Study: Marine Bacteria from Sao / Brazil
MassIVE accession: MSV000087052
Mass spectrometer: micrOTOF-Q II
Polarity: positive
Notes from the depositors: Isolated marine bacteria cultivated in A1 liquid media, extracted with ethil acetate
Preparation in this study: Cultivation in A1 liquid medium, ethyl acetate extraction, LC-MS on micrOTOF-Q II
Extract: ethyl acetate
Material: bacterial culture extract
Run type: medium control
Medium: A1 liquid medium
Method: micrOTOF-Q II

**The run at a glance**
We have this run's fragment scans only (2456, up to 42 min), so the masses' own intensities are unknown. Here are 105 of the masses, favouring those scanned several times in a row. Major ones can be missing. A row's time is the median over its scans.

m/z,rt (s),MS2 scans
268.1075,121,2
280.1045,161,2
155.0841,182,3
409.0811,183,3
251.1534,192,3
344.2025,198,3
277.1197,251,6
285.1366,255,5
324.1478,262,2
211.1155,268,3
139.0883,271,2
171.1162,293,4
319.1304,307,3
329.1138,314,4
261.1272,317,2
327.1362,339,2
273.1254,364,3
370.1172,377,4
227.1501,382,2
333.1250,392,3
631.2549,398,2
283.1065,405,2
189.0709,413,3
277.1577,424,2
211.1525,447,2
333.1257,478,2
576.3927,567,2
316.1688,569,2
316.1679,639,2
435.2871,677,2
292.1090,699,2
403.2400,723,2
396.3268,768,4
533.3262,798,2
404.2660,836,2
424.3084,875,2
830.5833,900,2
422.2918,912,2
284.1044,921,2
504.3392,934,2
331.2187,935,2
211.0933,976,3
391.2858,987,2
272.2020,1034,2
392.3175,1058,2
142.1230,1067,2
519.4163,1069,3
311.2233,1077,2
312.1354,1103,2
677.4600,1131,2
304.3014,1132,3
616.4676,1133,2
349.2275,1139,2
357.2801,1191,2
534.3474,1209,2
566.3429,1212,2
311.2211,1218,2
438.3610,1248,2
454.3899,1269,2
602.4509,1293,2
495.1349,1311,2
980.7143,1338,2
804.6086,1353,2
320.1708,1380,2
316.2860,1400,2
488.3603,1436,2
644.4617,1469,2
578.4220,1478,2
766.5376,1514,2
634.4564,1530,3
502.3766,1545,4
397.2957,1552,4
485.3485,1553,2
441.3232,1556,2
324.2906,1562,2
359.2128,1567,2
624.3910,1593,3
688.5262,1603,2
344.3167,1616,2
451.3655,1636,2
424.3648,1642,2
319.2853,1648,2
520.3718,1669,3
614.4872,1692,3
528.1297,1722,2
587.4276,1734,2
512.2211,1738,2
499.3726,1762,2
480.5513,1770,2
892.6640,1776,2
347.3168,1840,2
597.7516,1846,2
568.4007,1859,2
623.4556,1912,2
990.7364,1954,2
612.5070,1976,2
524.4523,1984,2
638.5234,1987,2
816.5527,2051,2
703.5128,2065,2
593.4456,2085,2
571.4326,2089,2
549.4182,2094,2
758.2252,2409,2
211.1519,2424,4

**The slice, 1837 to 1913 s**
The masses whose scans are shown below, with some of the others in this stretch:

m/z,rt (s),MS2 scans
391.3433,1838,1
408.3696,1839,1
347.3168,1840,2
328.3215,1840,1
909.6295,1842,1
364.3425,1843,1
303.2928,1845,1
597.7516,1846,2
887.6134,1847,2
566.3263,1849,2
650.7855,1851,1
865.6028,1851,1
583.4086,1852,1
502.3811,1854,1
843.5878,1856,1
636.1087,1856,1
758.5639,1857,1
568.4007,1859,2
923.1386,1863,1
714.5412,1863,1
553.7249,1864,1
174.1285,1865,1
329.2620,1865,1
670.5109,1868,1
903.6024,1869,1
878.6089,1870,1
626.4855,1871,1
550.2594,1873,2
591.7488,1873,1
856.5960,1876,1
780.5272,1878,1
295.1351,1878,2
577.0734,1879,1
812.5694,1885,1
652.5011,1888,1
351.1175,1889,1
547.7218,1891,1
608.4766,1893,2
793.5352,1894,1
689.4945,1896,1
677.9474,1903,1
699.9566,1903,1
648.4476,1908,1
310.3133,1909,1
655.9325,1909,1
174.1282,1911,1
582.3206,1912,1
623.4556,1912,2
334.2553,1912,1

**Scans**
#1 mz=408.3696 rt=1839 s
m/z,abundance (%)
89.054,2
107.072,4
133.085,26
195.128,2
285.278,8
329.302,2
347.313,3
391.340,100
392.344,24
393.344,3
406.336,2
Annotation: [M+NH4]+ of C22H46O5; a weak lead is 2-[2-[2-(2-tetradecoxyethoxy)ethoxy]ethoxy]ethanol, CCCCCCCCCCCCCCOCCOCCOCCOCCO or something close to it.
Assigned peaks:
- 391.340: C22H47O5+ (loss of NH3)

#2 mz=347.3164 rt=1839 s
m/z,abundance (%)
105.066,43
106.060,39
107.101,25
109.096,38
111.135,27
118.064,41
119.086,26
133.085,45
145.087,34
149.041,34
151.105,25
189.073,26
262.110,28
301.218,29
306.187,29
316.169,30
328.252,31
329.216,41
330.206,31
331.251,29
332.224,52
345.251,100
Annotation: Tentative composition C20H43O4+. Another ion of the same compound would help confirm this. Much of the strong signal is not assigned to this ion.

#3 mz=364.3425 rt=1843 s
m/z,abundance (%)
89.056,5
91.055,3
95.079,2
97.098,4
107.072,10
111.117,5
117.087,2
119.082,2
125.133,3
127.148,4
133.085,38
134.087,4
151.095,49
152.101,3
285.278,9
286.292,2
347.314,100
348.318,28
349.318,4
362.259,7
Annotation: Ion C20H46NO4+, likely [M+NH4]+ of C20H42O4; structure open. Likely class: Organooxygen compounds.
Candidates for C20H42O4 [M+NH4]+, with the chance of each:
- 2-[2-(2-tetradecoxyethoxy)ethoxy]ethanol, CCCCCCCCCCCCCCOCCOCCOCCO 0.47
- something else 0.53
Assigned peaks:
- 111.117: C8H15+
- 151.095: C6H15O4+
- 285.278: C18H37O2+
- 347.314: C20H43O4+ (loss of NH3)

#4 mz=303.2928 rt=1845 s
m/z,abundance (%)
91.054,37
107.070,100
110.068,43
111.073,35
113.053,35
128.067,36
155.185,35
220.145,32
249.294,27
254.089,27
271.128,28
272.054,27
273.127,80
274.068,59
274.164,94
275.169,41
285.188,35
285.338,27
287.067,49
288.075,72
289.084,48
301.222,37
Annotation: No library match. No confident formula. Fragments with one fitting formula: 91.054 C7H7+.

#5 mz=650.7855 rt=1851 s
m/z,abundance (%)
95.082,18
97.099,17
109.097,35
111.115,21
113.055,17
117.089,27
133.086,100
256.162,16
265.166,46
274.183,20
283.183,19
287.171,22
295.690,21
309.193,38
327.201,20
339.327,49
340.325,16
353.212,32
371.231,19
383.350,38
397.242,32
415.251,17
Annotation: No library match. No confident formula. Fragments with one fitting formula: 111.115 C8H15+, 97.099 C7H13+.

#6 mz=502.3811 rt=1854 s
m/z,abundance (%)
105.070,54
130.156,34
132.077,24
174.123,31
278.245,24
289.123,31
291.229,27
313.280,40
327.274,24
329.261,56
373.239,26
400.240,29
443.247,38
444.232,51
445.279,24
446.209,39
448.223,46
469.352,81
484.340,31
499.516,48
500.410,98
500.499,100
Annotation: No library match. No confident formula. Fragments with one fitting formula: 105.070 C8H9+.

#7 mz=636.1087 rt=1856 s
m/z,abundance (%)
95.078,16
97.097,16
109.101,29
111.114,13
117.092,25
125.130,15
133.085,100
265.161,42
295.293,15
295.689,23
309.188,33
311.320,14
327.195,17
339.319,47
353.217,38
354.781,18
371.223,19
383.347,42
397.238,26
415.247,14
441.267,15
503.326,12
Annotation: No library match. No confident formula. Fragments with one fitting formula: 117.092 C6H13O2+, 109.101 C8H13+.

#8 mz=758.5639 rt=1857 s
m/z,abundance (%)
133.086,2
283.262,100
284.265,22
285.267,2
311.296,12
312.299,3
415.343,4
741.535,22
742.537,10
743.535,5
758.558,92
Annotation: [M+NH4]+ of C38H76O13; a weak lead is CCCCCCCCCCCCCCCC(=O)OCCOCCOCCOCCOCCOCCOCCOCCOCCOCCOCCO or something close to it.
Assigned peaks:
- 283.262: C18H35O2+
- 741.535: C38H77O13+ (loss of NH3)
- 758.558: C38H80NO13+ (precursor)

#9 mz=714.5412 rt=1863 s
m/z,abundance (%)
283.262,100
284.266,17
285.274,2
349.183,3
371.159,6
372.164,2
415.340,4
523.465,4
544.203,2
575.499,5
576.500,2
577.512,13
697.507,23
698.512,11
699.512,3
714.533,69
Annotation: [M+NH4]+ of C36H72O12; a weak lead is CCCCCCCCCCCCCCCC(=O)OCCOCCOCCOCCOCCOCCOCCOCCOCCOCCO or something close to it.
Assigned peaks:
- 283.262: C18H35O2+
- 523.465: C33H63O4+
- 697.507: C36H73O12+ (loss of NH3)
- 714.533: C36H76NO12+ (precursor)

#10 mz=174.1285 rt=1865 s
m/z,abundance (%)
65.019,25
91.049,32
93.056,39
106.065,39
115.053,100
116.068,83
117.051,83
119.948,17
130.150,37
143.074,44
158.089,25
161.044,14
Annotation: Ion C12H16N+, likely [M+H]+ of C12H15N; structure open. Much of the strong signal is not assigned to this ion.

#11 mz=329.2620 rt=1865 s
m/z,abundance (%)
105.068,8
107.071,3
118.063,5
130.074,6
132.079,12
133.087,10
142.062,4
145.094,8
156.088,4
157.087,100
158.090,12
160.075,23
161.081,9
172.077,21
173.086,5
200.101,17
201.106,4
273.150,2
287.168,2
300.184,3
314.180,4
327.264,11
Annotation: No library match. Formula candidates: C21H33N2O+ 0.19.

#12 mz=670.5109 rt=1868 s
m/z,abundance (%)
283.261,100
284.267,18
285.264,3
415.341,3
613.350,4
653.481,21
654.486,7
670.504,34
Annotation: [M+NH4]+ of C34H68O11; a weak lead is CCCCCCCCCCCCCCCC(=O)OCCOCCOCCOCCOCCOCCOCCOCCOCCO or something close to it. Likely class: Fatty Acyls.
Assigned peaks:
- 283.261: C18H35O2+
- 653.481: C34H69O11+ (loss of NH3)
- 670.504: C34H72NO11+ (precursor)

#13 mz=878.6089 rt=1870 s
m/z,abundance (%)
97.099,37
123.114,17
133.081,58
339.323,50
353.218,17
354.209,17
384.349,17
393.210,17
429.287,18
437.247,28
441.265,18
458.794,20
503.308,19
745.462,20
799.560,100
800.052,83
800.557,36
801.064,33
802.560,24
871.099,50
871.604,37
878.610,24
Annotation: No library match. No confident formula. Losses from the precursor: C6H6 to 800.557. Fragments with one fitting formula: 97.099 C7H13+.

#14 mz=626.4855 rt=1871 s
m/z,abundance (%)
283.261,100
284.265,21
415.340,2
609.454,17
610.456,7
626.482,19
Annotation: Likely CCCCCCCCCCCCCCCC(=O)OCCOCCOCCOCCOCCOCCOCCOCCO or a close isomer (C32H64O10, [M+NH4]+).
Assigned peaks:
- 283.261: C18H35O2+
- 609.454: C32H65O10+ (loss of NH3)
- 626.482: C32H68NO10+ (precursor)

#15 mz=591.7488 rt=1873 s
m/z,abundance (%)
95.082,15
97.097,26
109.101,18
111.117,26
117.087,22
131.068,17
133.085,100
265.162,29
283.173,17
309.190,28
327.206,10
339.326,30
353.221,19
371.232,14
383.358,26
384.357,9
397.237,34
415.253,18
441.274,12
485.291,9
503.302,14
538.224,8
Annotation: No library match. No confident formula. Fragments with one fitting formula: 111.117 C8H15+, 109.101 C8H13+.

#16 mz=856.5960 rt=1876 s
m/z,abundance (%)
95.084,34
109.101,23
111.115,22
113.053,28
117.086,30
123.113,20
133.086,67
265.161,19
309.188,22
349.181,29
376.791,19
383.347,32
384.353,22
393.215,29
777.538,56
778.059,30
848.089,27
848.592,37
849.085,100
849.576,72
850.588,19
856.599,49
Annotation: Tentative composition C43H87NO13P+.

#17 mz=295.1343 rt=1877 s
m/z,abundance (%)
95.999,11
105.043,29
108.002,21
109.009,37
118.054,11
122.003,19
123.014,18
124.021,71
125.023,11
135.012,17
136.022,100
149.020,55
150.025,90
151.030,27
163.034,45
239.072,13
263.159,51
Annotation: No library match. Formula candidates: C11H23N2O5S+ 0.12.

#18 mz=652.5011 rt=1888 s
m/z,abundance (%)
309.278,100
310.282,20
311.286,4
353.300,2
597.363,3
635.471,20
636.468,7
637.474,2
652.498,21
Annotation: [M+NH4]+ of C34H66O10; a weak lead is CCCCCCCCC=CCCCCCCCC(=O)OCCOCCOCCOCCOCCOCCOCCOCCO or something close to it.
Assigned peaks:
- 309.278: C20H37O2+
- 635.471: C34H67O10+ (loss of NH3)
- 636.468: C33H66NO10+ (loss of CH4)
- 652.498: C34H70NO10+ (precursor)

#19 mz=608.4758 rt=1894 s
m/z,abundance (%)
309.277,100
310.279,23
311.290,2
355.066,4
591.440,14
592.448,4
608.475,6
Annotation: Ion C32H66NO9+, likely [M+NH4]+ of C32H62O9; structure open.
Candidates for C32H62O9 [M+NH4]+, with the chance of each:
- CCCCCCCCC=CCCCCCCCC(=O)OCCOCCOCCOCCOCCOCCOCCO (in silico) 0.17
- something else 0.83
Assigned peaks:
- 309.277: C20H37O2+
- 591.440: C32H63O9+ (loss of NH3)
- 608.475: C32H66NO9+ (precursor)

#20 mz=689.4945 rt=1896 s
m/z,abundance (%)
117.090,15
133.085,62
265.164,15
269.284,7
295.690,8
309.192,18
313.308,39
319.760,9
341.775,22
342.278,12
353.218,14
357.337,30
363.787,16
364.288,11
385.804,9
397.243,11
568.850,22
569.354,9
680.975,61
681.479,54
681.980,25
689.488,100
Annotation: Tentative composition C36H74KO9+.

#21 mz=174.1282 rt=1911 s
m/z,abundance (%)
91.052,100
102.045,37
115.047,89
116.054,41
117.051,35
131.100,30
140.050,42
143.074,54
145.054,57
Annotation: Tentative composition C12H16N+. Much of the strong signal is not assigned to this ion.

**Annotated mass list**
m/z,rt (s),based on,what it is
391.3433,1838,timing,"probably [M+H]+ of the molecule that gives 408.3696 (C22H46O5), usually a lab contaminant"
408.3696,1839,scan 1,"tentatively 2-[2-[2-(2-tetradecoxyethoxy)ethoxy]ethoxy]ethanol or an isomer, C22H46O5 [M+NH4]+, usually a lab contaminant"
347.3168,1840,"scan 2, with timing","probably [M+H]+ of the molecule that gives 364.3425 (C20H42O4), in a PEG-type series, so probably a contaminant"
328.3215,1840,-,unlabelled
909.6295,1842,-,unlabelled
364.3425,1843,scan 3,"probably C20H42O4 [M+NH4]+, in a PEG-type series, so probably a contaminant"
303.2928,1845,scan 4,unlabelled
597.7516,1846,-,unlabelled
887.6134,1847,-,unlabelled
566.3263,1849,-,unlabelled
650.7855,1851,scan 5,unlabelled
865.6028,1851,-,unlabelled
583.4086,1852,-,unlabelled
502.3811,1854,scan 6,unlabelled
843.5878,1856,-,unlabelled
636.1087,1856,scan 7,unlabelled
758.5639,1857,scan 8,"tentatively CCCCCCCCCCCCCCCC(=O)OCCOCCOCCOCCOCCOCCOCCOCCOCCOCCOCCO or an isomer, C38H76O13 [M+NH4]+, usually a lab contaminant"
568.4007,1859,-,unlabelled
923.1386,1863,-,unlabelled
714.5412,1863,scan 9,"tentatively CCCCCCCCCCCCCCCC(=O)OCCOCCOCCOCCOCCOCCOCCOCCOCCOCCO or an isomer, C36H72O12 [M+NH4]+, usually a lab contaminant"
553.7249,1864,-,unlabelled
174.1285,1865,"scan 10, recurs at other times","probably C12H15N [M+H]+ (the spectrum may be mixed) (perhaps background, or a peak's tail)"
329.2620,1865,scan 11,unlabelled
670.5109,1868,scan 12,"tentatively CCCCCCCCCCCCCCCC(=O)OCCOCCOCCOCCOCCOCCOCCOCCOCCO or an isomer, C34H68O11 [M+NH4]+, usually a lab contaminant"
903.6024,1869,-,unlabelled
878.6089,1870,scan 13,unlabelled
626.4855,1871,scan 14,"likely CCCCCCCCCCCCCCCC(=O)OCCOCCOCCOCCOCCOCCOCCOCCO or an isomer, C32H64O10 [M+NH4]+, usually a lab contaminant"
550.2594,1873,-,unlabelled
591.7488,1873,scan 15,unlabelled
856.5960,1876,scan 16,tentatively C43H87NO13P+
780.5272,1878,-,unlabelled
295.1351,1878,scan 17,unlabelled
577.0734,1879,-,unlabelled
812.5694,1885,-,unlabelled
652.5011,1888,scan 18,"tentatively CCCCCCCCC=CCCCCCCCC(=O)OCCOCCOCCOCCOCCOCCOCCOCCO or an isomer, C34H66O10 [M+NH4]+, usually a lab contaminant"
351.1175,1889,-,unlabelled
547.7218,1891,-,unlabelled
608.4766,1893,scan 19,probably C32H62O9 [M+NH4]+
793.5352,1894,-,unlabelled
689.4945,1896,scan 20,tentatively C36H74KO9+
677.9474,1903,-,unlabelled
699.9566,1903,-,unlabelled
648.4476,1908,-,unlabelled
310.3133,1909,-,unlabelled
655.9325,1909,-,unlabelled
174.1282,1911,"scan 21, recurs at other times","tentatively C12H16N+ (the spectrum may be mixed) (perhaps background, or a peak's tail)"
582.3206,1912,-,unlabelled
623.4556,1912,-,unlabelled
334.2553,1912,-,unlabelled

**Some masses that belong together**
- At 1839 s, 2 masses probably come from one molecule, tentatively 2-[2-[2-(2-tetradecoxyethoxy)ethoxy]ethoxy]ethanol or an isomer (C22H46O5), usually a lab contaminant: 408.3696 [M+NH4]+ and 391.3433 [M+H]+.
- At 1843 s, 2 masses probably come from one molecule, C20H42O4, in a PEG-type series, so probably a contaminant: 364.3425 [M+NH4]+ and 347.3168 [M+H]+.